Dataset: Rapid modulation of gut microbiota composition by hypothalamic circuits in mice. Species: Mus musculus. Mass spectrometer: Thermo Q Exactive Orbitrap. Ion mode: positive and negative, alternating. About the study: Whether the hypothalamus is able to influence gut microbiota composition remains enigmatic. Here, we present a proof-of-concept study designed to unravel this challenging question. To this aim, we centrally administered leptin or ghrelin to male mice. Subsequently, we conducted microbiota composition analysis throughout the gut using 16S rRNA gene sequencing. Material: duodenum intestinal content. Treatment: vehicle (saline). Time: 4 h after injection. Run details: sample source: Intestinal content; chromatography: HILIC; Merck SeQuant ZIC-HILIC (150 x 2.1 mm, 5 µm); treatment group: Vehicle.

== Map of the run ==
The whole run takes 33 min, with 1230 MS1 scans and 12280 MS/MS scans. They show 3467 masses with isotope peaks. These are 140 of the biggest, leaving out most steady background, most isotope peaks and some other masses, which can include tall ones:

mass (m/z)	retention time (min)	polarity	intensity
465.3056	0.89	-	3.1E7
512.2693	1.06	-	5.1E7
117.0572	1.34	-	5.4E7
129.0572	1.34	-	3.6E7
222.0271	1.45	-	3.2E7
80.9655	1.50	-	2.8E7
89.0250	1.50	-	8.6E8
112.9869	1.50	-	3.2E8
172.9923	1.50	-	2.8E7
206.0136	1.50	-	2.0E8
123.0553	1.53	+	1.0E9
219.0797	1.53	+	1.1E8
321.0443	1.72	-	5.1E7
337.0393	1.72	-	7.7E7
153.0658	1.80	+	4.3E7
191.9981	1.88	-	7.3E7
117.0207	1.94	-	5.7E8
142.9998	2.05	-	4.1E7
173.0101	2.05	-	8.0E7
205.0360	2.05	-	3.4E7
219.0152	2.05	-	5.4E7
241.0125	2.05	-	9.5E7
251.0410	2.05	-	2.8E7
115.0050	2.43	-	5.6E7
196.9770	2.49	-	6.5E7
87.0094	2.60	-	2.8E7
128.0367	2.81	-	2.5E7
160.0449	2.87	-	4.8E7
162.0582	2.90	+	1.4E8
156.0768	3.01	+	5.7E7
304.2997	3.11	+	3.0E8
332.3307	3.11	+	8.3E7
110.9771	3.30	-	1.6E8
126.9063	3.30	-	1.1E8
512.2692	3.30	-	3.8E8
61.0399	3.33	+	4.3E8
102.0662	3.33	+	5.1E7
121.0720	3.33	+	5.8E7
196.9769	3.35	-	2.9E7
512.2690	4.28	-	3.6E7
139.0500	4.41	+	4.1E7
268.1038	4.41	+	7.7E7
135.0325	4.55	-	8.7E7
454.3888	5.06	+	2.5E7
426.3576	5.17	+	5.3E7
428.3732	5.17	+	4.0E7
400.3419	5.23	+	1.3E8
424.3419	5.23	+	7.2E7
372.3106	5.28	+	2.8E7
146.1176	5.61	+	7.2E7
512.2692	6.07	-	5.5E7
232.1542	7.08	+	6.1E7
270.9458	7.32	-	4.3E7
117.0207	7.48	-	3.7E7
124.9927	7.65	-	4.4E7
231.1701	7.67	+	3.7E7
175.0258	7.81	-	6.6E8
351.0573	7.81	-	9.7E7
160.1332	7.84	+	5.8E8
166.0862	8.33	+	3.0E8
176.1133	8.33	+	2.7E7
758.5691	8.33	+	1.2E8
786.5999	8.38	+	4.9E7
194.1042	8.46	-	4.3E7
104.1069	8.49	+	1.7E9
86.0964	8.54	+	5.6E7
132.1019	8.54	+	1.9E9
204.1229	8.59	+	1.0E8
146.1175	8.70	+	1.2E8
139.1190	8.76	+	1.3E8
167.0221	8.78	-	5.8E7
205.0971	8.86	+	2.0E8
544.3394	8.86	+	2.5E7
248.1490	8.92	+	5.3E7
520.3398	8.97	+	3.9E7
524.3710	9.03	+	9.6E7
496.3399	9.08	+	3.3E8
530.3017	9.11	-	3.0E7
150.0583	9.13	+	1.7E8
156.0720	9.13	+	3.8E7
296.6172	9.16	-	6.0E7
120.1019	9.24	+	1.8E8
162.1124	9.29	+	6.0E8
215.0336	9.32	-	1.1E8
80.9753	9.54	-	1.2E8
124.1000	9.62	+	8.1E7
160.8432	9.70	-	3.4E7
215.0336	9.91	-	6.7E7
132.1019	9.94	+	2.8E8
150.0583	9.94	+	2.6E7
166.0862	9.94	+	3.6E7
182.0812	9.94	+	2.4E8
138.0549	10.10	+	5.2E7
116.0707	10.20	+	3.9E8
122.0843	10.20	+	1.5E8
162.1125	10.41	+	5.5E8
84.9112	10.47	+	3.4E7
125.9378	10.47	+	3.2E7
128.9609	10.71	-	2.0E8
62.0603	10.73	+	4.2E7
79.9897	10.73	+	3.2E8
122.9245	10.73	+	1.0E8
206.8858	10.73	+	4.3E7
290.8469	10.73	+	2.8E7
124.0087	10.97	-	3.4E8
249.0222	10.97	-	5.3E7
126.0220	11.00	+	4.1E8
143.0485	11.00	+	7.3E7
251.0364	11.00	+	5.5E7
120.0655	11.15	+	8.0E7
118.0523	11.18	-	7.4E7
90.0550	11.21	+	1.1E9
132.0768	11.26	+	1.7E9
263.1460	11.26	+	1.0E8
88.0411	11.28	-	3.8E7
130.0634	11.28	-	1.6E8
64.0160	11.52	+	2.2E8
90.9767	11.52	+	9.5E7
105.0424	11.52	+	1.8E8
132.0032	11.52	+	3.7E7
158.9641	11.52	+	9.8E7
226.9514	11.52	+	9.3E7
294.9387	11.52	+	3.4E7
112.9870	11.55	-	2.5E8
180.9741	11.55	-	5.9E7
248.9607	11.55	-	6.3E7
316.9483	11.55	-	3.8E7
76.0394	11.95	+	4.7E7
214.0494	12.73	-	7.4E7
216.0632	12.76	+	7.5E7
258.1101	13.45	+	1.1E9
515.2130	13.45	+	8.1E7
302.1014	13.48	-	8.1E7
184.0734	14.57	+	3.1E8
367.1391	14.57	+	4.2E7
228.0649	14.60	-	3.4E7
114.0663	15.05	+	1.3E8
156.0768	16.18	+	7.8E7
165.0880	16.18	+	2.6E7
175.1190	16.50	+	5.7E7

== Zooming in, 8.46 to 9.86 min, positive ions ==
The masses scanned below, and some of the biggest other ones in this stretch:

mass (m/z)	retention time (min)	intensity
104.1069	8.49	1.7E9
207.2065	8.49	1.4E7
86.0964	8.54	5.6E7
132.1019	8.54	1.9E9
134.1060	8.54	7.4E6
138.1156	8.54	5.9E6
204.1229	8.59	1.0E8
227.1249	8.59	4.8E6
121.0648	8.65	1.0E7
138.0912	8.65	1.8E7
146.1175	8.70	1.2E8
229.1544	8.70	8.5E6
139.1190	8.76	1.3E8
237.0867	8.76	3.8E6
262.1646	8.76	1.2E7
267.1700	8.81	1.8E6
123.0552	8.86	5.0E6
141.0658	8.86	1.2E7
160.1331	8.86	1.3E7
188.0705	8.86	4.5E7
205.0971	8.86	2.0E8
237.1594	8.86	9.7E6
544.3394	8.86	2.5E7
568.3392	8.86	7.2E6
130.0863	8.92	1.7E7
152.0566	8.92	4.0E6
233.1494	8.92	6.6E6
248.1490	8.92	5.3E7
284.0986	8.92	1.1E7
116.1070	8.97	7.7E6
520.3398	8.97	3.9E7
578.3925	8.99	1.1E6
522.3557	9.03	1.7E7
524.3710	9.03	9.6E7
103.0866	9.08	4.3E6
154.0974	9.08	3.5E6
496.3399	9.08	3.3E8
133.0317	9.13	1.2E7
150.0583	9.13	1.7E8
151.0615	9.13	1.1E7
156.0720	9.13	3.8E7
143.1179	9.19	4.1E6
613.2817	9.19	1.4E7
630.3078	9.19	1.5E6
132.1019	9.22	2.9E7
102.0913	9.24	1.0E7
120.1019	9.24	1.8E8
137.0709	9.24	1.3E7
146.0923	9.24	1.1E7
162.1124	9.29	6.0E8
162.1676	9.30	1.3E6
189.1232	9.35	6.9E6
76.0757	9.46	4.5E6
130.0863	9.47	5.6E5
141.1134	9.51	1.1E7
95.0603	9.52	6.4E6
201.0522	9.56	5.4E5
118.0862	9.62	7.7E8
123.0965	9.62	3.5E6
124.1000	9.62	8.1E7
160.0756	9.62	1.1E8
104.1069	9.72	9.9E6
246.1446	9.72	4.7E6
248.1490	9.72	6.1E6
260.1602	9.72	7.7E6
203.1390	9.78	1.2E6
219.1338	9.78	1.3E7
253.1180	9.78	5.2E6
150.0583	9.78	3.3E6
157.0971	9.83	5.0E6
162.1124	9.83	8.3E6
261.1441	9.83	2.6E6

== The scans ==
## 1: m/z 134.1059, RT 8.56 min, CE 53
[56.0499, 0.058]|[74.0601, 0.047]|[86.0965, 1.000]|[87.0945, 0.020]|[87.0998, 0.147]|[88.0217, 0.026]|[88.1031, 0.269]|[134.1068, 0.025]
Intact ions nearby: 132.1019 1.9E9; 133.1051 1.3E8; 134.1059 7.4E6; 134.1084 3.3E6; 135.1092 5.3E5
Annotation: By mass alone: 86.0965 C5H12N+. Commonly read as 86.0965 (leucine or isoleucine immonium), though other structures fit.

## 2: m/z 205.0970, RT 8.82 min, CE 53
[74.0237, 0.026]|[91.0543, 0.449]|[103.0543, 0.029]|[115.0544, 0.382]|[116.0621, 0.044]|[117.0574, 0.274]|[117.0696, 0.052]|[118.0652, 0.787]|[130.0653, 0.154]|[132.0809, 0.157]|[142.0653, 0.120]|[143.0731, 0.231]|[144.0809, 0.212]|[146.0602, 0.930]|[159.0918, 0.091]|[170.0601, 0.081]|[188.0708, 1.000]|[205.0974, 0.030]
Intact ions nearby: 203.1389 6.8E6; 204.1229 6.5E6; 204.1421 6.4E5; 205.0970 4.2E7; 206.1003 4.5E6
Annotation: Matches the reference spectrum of Tryptophan. Formula C11H12N2O2, ion [M+H]+, structure NC(Cc1c[nH]c2ccccc12)C(=O)O.
Annotated peaks:
91.0543 = C7H7+ (C4H6N2O2 lost)
115.0544 = C9H7+ (C2H6N2O2 lost)
117.0574 = C8H7N+•
118.0652 = C8H8N+ (C3H5NO2 lost)
130.0653 = C9H8N+ indolylmethyl (quinolinium)
132.0809 = C9H10N+ (C2H3NO2 lost)
142.0653 = C10H8N+ (CH5NO2 lost)
143.0731 = C10H9N+•
144.0809 = C10H10N+ (CH3NO2 lost)
146.0602 = C9H8NO+ (C2H5NO lost)
159.0918 = C10H11N2+ tryptophan immonium
170.0601 = C11H8NO+ (H2O + NH3 lost)
188.0708 = C11H10NO2+ (NH3 lost)
205.0974 = C11H13N2O2+ precursor

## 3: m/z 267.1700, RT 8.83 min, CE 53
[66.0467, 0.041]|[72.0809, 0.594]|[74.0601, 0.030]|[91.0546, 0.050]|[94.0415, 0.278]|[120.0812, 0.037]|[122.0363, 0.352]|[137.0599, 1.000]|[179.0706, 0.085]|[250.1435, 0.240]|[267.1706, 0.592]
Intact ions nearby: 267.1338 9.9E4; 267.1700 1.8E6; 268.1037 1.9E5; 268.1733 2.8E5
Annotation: Likely COc1cc(CCC(=O)NCCCCN)ccc1O (C14H22N2O3, [M+H]+). Class: Phenols.
Chance of each structure for C14H22N2O3 [M+H]+:
COc1cc(CCC(=O)NCCCCN)ccc1O 74%
not listed 26%
Annotated peaks:
72.0809 = C4H10N+ (C10H13NO3 lost)
91.0546 = C7H7+ benzyl/tropylium
94.0415 = C6H6O+•
122.0363 = C7H6O2+•
137.0599 = C8H9O2+ (C6H14N2O lost)
179.0706 = C10H11O3+ (C4H12N2 lost)
250.1435 = C14H20NO3+ (NH3 lost)
267.1706 = C14H23N2O3+ precursor

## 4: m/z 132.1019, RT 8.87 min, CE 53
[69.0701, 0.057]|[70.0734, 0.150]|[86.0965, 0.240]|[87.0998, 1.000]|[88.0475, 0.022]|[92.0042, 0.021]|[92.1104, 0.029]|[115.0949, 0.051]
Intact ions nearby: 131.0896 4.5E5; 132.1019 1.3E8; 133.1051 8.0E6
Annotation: Composition C6H14NO2+; not identified further. Possibly formed in the source. Some main peaks are unassigned, so the spectrum may be mixed.

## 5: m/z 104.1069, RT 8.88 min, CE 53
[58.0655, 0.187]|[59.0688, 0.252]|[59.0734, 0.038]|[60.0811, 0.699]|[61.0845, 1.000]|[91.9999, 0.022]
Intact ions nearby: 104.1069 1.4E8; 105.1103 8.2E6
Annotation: Composition C5H14NO+; not identified further. Possibly formed in the source. Some main peaks are unassigned, so the spectrum may be mixed.

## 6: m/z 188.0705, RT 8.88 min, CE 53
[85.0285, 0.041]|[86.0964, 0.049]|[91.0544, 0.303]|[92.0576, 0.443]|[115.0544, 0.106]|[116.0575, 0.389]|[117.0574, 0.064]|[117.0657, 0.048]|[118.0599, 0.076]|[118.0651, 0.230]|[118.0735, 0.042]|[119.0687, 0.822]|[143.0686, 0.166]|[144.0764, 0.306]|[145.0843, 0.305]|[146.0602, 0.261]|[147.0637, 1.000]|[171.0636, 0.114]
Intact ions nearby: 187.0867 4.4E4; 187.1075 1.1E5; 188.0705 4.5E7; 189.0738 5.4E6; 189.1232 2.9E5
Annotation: Elutes with scan 2, and together they fit one molecule, C11H12N2O2, as [M+H]+ there and [M+H-NH3]+ here. That would make the ion C11H10NO2+.

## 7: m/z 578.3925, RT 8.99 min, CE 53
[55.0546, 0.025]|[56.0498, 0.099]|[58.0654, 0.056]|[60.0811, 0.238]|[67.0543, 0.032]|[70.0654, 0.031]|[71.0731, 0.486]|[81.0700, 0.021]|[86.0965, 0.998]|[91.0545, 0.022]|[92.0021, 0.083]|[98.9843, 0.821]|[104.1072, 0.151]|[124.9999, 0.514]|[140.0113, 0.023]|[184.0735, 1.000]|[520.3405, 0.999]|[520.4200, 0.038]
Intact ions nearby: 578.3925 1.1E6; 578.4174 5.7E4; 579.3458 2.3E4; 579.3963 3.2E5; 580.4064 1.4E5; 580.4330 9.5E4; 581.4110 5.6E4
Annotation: By mass alone: 104.1072 C5H14NO+, 86.0965 C5H12N+, 60.0811 C3H10N+, 58.0654 C3H8N+, 56.0498 C3H6N+. Commonly read as 104.1072 (choline), though other structures fit.

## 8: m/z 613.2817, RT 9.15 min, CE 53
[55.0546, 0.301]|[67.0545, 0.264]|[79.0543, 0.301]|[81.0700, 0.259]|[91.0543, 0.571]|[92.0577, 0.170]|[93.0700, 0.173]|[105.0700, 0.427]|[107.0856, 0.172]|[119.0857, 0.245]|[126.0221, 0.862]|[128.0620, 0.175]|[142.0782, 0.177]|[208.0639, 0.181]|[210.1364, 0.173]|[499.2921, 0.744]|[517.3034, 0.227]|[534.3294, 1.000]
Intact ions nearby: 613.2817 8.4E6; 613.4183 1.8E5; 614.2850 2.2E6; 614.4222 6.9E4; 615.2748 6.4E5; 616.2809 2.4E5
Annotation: Formula candidates: C26H49N2O10S2+, score 0.26. By mass alone: 119.0857 C9H11+, 107.0856 C8H11+, 105.0700 C8H9+, 93.0700 C7H9+, 91.0543 C7H7+, 81.0700 C6H9+, 79.0543 C6H7+, 67.0545 C5H7+, 55.0546 C4H7+. Commonly read as 91.0543 (benzyl or tropylium), though other structures fit.

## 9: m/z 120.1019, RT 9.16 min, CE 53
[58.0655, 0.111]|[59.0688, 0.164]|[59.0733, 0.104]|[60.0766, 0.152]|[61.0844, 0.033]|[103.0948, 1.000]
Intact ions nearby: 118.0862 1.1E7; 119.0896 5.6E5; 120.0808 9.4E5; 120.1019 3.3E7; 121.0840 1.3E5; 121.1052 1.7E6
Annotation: Tentative composition C5H14NO2+. Some main peaks are unassigned, so the spectrum may be mixed.

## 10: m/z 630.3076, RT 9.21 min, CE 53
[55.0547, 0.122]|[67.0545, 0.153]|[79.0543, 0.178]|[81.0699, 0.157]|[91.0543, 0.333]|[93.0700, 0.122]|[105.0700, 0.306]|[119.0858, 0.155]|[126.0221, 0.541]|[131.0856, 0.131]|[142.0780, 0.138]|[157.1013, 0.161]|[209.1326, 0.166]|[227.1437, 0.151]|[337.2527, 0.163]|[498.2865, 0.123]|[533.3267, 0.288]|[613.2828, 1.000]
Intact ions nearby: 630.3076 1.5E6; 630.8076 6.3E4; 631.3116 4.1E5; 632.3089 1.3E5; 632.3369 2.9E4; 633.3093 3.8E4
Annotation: Formula candidates: C34H48NO8S+, score 0.23. Precursor loses NH3 to 613.2828. By mass alone: 157.1013 C12H13+, 131.0856 C10H11+, 119.0858 C9H11+, 105.0700 C8H9+, 93.0700 C7H9+, 91.0543 C7H7+, 81.0699 C6H9+, 79.0543 C6H7+, 67.0545 C5H7+, 55.0547 C4H7+. Commonly read as 91.0543 (benzyl or tropylium), though other structures fit.

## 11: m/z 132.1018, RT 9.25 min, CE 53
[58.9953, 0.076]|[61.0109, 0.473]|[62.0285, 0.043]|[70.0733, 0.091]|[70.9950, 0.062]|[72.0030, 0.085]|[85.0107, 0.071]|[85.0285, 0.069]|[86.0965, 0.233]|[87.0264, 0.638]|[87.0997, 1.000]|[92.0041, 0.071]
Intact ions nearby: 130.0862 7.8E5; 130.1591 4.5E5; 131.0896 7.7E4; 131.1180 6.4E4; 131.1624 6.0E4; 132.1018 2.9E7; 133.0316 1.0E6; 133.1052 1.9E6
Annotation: C6H14NO2+; most likely C6H13NO2 as [M+H]+. No structure assigned. Some main peaks are unassigned, so the spectrum may be mixed.

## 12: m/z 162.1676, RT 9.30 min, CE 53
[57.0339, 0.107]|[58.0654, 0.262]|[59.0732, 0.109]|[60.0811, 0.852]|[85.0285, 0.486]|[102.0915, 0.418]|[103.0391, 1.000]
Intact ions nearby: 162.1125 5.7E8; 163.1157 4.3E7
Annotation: Unassigned. The spectrum may be mixed.

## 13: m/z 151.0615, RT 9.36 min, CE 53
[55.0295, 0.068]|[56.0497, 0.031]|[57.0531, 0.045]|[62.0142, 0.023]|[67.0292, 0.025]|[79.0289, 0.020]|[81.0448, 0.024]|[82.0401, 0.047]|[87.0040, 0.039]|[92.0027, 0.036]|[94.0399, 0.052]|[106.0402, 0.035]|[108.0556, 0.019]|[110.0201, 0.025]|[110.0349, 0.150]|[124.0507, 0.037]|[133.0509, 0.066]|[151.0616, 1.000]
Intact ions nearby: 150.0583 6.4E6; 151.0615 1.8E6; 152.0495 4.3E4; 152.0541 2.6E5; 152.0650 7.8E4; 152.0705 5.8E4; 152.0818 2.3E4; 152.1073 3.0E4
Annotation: Composition C6H7N4O+; not identified further.
Annotated peaks:
55.0295 = C2H3N2+ (C4H4N2O lost)
56.0497 = C3H6N+ (C3HN3O lost)
67.0292 = C3H3N2+ (C3H4N2O lost)
79.0289 = C4H3N2+ (C2H4N2O lost)
81.0448 = C4H5N2+ (C2H2N2O lost)
82.0401 = C3H4N3+ (C3H3NO lost)
94.0399 = C4H4N3+ (C2H3NO lost)
106.0402 = C5H4N3+ (CH3NO lost)
108.0556 = C5H6N3+ (HNCO lost)
110.0349 = C4H4N3O+ (C2H3N lost)
124.0507 = C5H6N3O+ (HCN lost)
133.0509 = C6H5N4+ (H2O lost)
151.0616 = C6H7N4O+ precursor

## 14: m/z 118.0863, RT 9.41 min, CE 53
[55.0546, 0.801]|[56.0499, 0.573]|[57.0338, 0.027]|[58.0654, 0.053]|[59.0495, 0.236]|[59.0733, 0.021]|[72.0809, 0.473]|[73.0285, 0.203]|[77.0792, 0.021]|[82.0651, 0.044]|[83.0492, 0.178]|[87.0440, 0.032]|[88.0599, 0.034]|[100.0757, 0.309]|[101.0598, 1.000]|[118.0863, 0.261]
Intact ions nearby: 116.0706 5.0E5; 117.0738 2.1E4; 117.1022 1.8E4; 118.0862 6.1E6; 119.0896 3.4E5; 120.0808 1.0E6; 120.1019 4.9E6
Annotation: [M+H]+ of C5H11NO2. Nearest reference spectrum 5-aminopentanoate, NCCCCC(=O)O; the fit is partial, so an isomer is as likely. Ambiguous: 3-Amino-2,2-dimethylpropanoic acid (CC(C)(CN)C(=O)O) fits too.
Annotated peaks:
55.0546 = C4H7+ (CH5NO2 lost)
56.0499 = C3H6N+ (C2H6O2 lost)
57.0338 = C3H5O+ (C2H7NO lost)
59.0495 = C3H7O+ (C2H5NO lost)
72.0809 = C4H10N+ (CH2O2 lost)
82.0651 = C5H8N+ (2 H2O lost)
83.0492 = C5H7O+ (H2O + NH3 lost)
100.0757 = C5H10NO+ (H2O lost)
101.0598 = C5H9O2+ (NH3 lost)
118.0863 = C5H12NO2+ precursor

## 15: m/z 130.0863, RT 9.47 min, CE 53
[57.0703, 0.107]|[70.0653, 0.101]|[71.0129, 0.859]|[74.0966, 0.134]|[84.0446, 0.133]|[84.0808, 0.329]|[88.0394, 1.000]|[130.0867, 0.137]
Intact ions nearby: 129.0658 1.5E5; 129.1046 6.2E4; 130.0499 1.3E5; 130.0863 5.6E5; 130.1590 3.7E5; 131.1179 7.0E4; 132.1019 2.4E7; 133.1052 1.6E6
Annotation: C6H12NO2+; most likely C6H11NO2 as [M+H]+. No structure assigned.
Chance of each structure for C6H11NO2 [M+H]+:
CC(C)NC(=O)C=CO (in silico) 9%
3-propoxyprop-2-enamide, CCCOC=CC(N)=O 3%
3-hydroxy-N-propylprop-2-enamide, CCCNC(=O)C=CO 3%
not listed 85%
Annotated peaks:
57.0703 = C4H9+ (C2H3NO2 lost)
70.0653 = C4H8N+ (C2H4O2 lost)
71.0129 = C3H3O2+ (C3H9N lost)
74.0966 = C4H12N+ (C2O2 lost)
84.0446 = C4H6NO+ (C2H6O lost)
84.0808 = C5H10N+ (CH2O2 lost)
88.0394 = C3H6NO2+ (C3H6 lost)
130.0867 = C6H12NO2+ precursor

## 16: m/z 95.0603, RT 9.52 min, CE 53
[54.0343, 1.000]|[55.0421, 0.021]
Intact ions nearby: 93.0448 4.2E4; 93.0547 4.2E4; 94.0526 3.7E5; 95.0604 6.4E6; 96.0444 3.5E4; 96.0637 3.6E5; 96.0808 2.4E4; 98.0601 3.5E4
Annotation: Composition C5H7N2+; not identified further. Possibly formed in the source.
Annotated peaks:
54.0343 = C3H4N+ (C2H3N lost)

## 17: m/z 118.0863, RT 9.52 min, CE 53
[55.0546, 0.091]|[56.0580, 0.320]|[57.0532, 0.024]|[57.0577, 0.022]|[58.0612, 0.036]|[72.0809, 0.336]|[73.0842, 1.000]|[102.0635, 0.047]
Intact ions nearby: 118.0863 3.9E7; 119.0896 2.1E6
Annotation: Composition C5H12NO2+; not identified further. Some main peaks are unassigned, so the spectrum may be mixed.

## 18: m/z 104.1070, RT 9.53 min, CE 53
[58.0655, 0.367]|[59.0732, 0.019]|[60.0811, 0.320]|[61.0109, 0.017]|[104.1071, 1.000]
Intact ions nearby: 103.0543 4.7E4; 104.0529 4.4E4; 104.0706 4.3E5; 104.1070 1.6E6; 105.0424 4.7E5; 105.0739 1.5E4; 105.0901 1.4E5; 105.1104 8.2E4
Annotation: Composition C5H14NO+; not identified further. Class: Organonitrogen compounds.
Annotated peaks:
58.0655 = C3H8N+ (C2H6O lost)
60.0811 = C3H10N+ (C2H4O lost)
104.1071 = C5H14NO+ precursor

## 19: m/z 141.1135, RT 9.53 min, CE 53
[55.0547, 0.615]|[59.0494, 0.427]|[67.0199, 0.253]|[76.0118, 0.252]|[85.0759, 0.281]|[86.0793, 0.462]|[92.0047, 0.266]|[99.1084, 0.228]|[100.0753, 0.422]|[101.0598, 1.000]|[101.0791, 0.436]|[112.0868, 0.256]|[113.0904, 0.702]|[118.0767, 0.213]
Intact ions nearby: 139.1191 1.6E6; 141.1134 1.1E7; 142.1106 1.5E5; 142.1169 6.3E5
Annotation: Tentative composition C6H13N4+. This scan alone may not settle the call. Some main peaks are unassigned, so the spectrum may be mixed.

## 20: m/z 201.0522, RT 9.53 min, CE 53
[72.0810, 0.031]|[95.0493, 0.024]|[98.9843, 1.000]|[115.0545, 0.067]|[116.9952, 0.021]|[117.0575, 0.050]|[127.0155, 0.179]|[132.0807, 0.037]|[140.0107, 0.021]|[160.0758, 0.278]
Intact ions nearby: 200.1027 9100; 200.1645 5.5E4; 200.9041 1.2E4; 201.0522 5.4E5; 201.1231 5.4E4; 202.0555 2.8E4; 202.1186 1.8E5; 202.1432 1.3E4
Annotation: Composition C5H14O6P+; not identified further. This scan alone may not settle the call.
Chance of each structure for C5H13O6P [M+H]+:
2,3-dihydroxypropyl ethyl hydrogen phosphate, CCOP(=O)(O)OCC(O)CO 35%
1,5-dihydroxypentan-3-yl dihydrogen phosphate, O=P(O)(O)OC(CCO)CCO 5%
not listed 60%
Annotated peaks:
98.9843 = H4O4P+ (C5H10O2 lost)
127.0155 = C2H8O4P+ (C3H6O2 lost)

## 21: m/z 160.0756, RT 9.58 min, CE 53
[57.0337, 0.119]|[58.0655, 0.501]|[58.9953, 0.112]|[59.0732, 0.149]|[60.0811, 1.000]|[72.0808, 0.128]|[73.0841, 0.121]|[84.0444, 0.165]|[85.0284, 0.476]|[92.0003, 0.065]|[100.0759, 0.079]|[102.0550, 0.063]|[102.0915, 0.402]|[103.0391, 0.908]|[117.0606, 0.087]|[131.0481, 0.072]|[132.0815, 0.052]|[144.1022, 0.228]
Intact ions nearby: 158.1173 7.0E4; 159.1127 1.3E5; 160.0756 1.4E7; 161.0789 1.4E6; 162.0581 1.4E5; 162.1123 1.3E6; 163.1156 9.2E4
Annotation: Composition C10H10NO+; not identified further. This scan alone may not settle the call. Some main peaks are unassigned, so the spectrum may be mixed.

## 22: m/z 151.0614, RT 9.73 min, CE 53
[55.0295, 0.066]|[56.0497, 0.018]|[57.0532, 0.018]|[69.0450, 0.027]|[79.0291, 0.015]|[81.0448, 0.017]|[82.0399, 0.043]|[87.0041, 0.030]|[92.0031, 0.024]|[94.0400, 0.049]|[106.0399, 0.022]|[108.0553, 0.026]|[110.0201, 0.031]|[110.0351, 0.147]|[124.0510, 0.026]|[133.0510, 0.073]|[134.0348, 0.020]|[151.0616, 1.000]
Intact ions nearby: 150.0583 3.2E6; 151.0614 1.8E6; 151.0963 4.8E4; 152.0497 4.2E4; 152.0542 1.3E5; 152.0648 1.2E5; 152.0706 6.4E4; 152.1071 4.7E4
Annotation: Composition C6H7N4O+; not identified further.
Annotated peaks:
55.0295 = C2H3N2+ (C4H4N2O lost)
56.0497 = C3H6N+ (C3HN3O lost)
69.0450 = C3H5N2+ (C3H2N2O lost)
79.0291 = C4H3N2+ (C2H4N2O lost)
81.0448 = C4H5N2+ (C2H2N2O lost)
82.0399 = C3H4N3+ (C3H3NO lost)
94.0400 = C4H4N3+ (C2H3NO lost)
106.0399 = C5H4N3+ (CH3NO lost)
108.0553 = C5H6N3+ (HNCO lost)
110.0351 = C4H4N3O+ (C2H3N lost)
124.0510 = C5H6N3O+ (HCN lost)
133.0510 = C6H5N4+ (H2O lost)
134.0348 = C6H4N3O+ (NH3 lost)
151.0616 = C6H7N4O+ precursor

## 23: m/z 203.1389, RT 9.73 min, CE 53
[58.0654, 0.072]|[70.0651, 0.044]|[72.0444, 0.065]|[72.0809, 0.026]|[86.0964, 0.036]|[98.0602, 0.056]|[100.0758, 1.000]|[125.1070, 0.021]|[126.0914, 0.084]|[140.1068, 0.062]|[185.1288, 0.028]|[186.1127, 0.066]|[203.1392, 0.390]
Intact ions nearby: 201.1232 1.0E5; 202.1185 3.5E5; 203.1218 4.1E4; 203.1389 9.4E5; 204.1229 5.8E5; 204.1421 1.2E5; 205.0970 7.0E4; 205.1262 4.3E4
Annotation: [M+H]+ of C9H18N2O3; best candidate, uncertain: N-Acetylisoputreanine, CC(=O)NCCCNCCCC(=O)O.
Chance of each structure for C9H18N2O3 [M+H]+:
N-Acetylisoputreanine, CC(=O)NCCCNCCCC(=O)O 67%
not listed 33%
Annotated peaks:
58.0654 = C3H8N+ (C6H11NO3 lost)
70.0651 = C4H8N+ (C5H11NO3 lost)
72.0444 = C3H6NO+ (C6H13NO2 lost)
98.0602 = C5H8NO+ (C4H11NO2 lost)
100.0758 = C5H10NO+ (C4H9NO2 lost)
126.0914 = C7H12NO+ (C2H7NO2 lost)
140.1068 = C8H14NO+ (CH5NO2 lost)
186.1127 = C9H16NO3+ (NH3 lost)
203.1392 = C9H19N2O3+ precursor

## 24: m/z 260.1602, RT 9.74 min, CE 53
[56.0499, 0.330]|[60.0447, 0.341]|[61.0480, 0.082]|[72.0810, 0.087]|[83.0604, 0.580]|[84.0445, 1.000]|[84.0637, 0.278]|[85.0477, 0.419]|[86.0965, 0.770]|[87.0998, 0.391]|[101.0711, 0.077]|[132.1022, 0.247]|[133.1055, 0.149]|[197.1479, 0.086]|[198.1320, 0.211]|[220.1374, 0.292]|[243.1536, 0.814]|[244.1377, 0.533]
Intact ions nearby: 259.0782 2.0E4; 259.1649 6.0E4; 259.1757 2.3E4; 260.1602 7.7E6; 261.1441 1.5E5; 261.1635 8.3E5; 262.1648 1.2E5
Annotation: Composition C11H22N3O4+; not identified further. Another ion of the same compound would help confirm this.
Annotated peaks:
56.0499 = C3H6N+
60.0447 = C2H6NO+
72.0810 = C4H10N+ (C7H12N2O4 lost)
83.0604 = C4H7N2+ (C7H15NO4 lost)
84.0445 = C4H6NO+ (C7H16N2O3 lost)
86.0965 = C5H12N+ (C6H10N2O4 lost)
101.0711 = C4H9N2O+ (C7H13NO3 lost)
132.1022 = C6H14NO2+ (C5H8N2O2 lost)

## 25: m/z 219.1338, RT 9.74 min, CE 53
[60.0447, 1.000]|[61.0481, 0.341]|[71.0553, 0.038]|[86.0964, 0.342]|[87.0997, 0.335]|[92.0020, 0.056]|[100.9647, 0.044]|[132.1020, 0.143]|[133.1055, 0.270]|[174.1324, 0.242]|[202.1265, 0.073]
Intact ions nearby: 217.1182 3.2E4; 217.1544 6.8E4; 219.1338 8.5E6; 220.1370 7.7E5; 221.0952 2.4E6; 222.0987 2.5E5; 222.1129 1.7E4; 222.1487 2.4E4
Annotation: C9H19N2O4+; most likely C9H18N2O4 as [M+H]+. No structure assigned.
Chance of each structure for C9H18N2O4 [M+H]+:
Serylleucine, CC(C)CC(NC(=O)C(N)CO)C(=O)O 18%
not listed 82%
Annotated peaks:
60.0447 = C2H6NO+ (C7H13NO3 lost)
86.0964 = C5H12N+ (C4H7NO4 lost)
132.1020 = C6H14NO2+ (C3H5NO2 lost)

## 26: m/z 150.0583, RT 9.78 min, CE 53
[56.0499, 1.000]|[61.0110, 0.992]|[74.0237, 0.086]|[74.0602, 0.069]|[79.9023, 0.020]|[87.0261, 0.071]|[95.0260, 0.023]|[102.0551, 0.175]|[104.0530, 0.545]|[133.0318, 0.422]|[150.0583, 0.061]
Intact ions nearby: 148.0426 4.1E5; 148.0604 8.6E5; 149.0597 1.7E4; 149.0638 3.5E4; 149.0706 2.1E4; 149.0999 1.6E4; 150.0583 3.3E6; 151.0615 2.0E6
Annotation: [M+H]+ of Methionine (C5H11NO2S); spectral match. CSCCC(N)C(=O)O.
Annotated peaks:
56.0499 = C3H6N+ (C2H6O2S lost)
61.0110 = C2H5S+ (C3H7NO2 lost)
74.0237 = C2H4NO2+ (C3H8S lost)
74.0602 = C3H8NO+ (C2H4OS lost)
87.0261 = C4H7S+ (CH5NO2 lost)
102.0551 = C4H8NO2+ (CH4S lost)
104.0530 = C4H10NS+ (CH2O2 lost)
133.0318 = C5H9O2S+ (NH3 lost)
150.0583 = C5H12NO2S+ precursor

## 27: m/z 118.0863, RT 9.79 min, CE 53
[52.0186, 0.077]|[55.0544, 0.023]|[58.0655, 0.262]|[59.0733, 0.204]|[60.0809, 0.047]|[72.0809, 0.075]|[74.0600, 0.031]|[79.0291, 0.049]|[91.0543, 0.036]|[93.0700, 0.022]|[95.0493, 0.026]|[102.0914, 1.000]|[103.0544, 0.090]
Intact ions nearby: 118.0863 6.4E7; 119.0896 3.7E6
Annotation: Composition C5H12NO2+; not identified further.

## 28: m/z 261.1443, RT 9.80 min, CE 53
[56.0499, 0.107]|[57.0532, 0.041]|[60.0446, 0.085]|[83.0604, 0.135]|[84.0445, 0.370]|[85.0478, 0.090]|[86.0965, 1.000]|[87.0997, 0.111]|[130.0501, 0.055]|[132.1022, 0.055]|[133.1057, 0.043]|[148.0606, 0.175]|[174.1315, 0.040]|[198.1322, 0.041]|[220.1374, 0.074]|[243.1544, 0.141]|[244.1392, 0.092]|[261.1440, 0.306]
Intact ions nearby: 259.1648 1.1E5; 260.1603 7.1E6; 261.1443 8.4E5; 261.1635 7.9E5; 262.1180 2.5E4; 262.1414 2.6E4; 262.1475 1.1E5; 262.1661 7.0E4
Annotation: Likely Leu-Glu, CC(C)CC(N)C(=O)NC(CCC(=O)O)C(=O)O or a close isomer (C11H20N2O5, [M+H]+). The spectrum may be mixed.
Annotated peaks:
56.0499 = C3H6N+
60.0446 = C2H6NO+
83.0604 = C4H7N2+ (C7H14O5 lost)
84.0445 = C4H6NO+ (C7H15NO4 lost)
86.0965 = C5H12N+ (C6H9NO5 lost)
130.0501 = C5H8NO3+ (C6H13NO2 lost)
132.1022 = C6H14NO2+ (C5H7NO3 lost)
148.0606 = C5H10NO4+ (C6H11NO lost)
261.1440 = C11H21N2O5+ precursor

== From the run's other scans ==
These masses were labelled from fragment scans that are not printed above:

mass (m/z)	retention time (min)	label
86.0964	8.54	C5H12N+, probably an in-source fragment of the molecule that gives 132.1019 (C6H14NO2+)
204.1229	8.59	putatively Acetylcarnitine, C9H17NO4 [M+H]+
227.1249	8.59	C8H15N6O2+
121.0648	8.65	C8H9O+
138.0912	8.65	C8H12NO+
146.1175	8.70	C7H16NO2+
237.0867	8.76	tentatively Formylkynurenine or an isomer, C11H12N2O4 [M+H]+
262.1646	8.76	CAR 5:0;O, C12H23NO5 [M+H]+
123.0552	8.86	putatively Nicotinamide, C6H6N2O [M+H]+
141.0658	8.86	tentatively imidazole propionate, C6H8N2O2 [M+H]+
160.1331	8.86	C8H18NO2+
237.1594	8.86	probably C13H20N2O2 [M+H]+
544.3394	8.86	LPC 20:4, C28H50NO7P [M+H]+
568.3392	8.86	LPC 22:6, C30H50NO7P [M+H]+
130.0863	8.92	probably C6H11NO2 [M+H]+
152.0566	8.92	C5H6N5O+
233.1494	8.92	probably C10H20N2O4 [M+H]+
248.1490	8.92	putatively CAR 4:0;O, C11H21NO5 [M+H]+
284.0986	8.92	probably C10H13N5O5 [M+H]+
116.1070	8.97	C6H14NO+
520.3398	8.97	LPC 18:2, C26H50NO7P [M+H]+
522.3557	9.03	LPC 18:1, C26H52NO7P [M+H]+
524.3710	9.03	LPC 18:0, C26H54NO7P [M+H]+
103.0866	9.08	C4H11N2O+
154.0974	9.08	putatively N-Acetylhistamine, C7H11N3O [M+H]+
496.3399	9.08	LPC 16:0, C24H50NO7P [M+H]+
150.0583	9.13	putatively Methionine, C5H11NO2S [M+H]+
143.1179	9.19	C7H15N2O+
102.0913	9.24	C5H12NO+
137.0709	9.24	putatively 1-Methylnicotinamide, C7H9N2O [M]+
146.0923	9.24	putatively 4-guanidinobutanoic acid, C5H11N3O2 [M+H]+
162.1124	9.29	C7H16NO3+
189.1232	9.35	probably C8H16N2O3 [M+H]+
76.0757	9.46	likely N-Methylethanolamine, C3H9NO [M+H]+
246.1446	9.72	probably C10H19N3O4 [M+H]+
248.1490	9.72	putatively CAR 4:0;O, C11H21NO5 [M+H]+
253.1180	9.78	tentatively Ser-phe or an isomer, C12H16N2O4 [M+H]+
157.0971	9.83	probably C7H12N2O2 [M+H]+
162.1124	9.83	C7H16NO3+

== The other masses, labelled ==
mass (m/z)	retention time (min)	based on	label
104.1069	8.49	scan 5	probably C5H14NO+ (the spectrum may be mixed)
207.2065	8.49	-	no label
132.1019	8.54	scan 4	probably C6H14NO2+ (the spectrum may be mixed)
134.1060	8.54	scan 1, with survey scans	probably an isotope peak of 132.1019
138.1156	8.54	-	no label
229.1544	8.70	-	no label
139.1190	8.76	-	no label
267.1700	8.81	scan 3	likely COc1cc(CCC(=O)NCCCCN)ccc1O, C14H22N2O3 [M+H]+
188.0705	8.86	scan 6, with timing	probably [M+H-NH3]+ of the molecule that gives 205.0971 (putatively Tryptophan)
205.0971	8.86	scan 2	putatively Tryptophan, C11H12N2O2 [M+H]+
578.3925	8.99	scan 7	no label
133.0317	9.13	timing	probably [M+H-NH3]+ of the molecule that gives 150.0583 (putatively Methionine)
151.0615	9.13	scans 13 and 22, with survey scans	probably an isotope peak of 150.0583, and not the ion that its scan alone suggests
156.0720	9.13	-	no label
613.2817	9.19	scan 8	no label
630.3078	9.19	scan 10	no label
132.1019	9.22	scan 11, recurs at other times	probably C6H13NO2 [M+H]+ (the spectrum may be mixed) (perhaps background, or a peak's tail)
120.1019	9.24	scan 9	tentatively C5H14NO2+ (the spectrum may be mixed)
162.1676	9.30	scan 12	no label
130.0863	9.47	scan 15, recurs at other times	probably C6H11NO2 [M+H]+ (perhaps background, or a peak's tail)
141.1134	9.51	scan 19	tentatively C6H13N4+ (the spectrum may be mixed)
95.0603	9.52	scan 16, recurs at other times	C5H7N2+ (perhaps background, or a peak's tail)
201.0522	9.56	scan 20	probably C5H14O6P+
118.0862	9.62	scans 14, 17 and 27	tentatively 5-aminopentanoate or an isomer, C5H11NO2 [M+H]+
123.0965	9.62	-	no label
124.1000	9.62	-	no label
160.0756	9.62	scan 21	probably C10H10NO+ (the spectrum may be mixed)
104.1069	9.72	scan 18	C5H14NO+
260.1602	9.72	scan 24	probably C11H22N3O4+
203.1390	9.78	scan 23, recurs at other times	tentatively N-Acetylisoputreanine, C9H18N2O3 [M+H]+ (perhaps background, or a peak's tail)
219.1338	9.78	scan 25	probably C9H18N2O4 [M+H]+
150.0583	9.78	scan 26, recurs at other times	putatively Methionine, C5H11NO2S [M+H]+ (perhaps background, or a peak's tail)
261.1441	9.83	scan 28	likely Leu-Glu or an isomer, C11H20N2O5 [M+H]+ (the spectrum may be mixed)

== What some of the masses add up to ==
- At 8.86 min, 2 masses probably come from one molecule, putatively Tryptophan (C11H12N2O2): 205.0971 [M+H]+ and 188.0705 [M+H-NH3]+.
- At 9.13 min, 2 masses probably come from one molecule, putatively Methionine (C5H11NO2S): 150.0583 [M+H]+ and 133.0317 [M+H-NH3]+.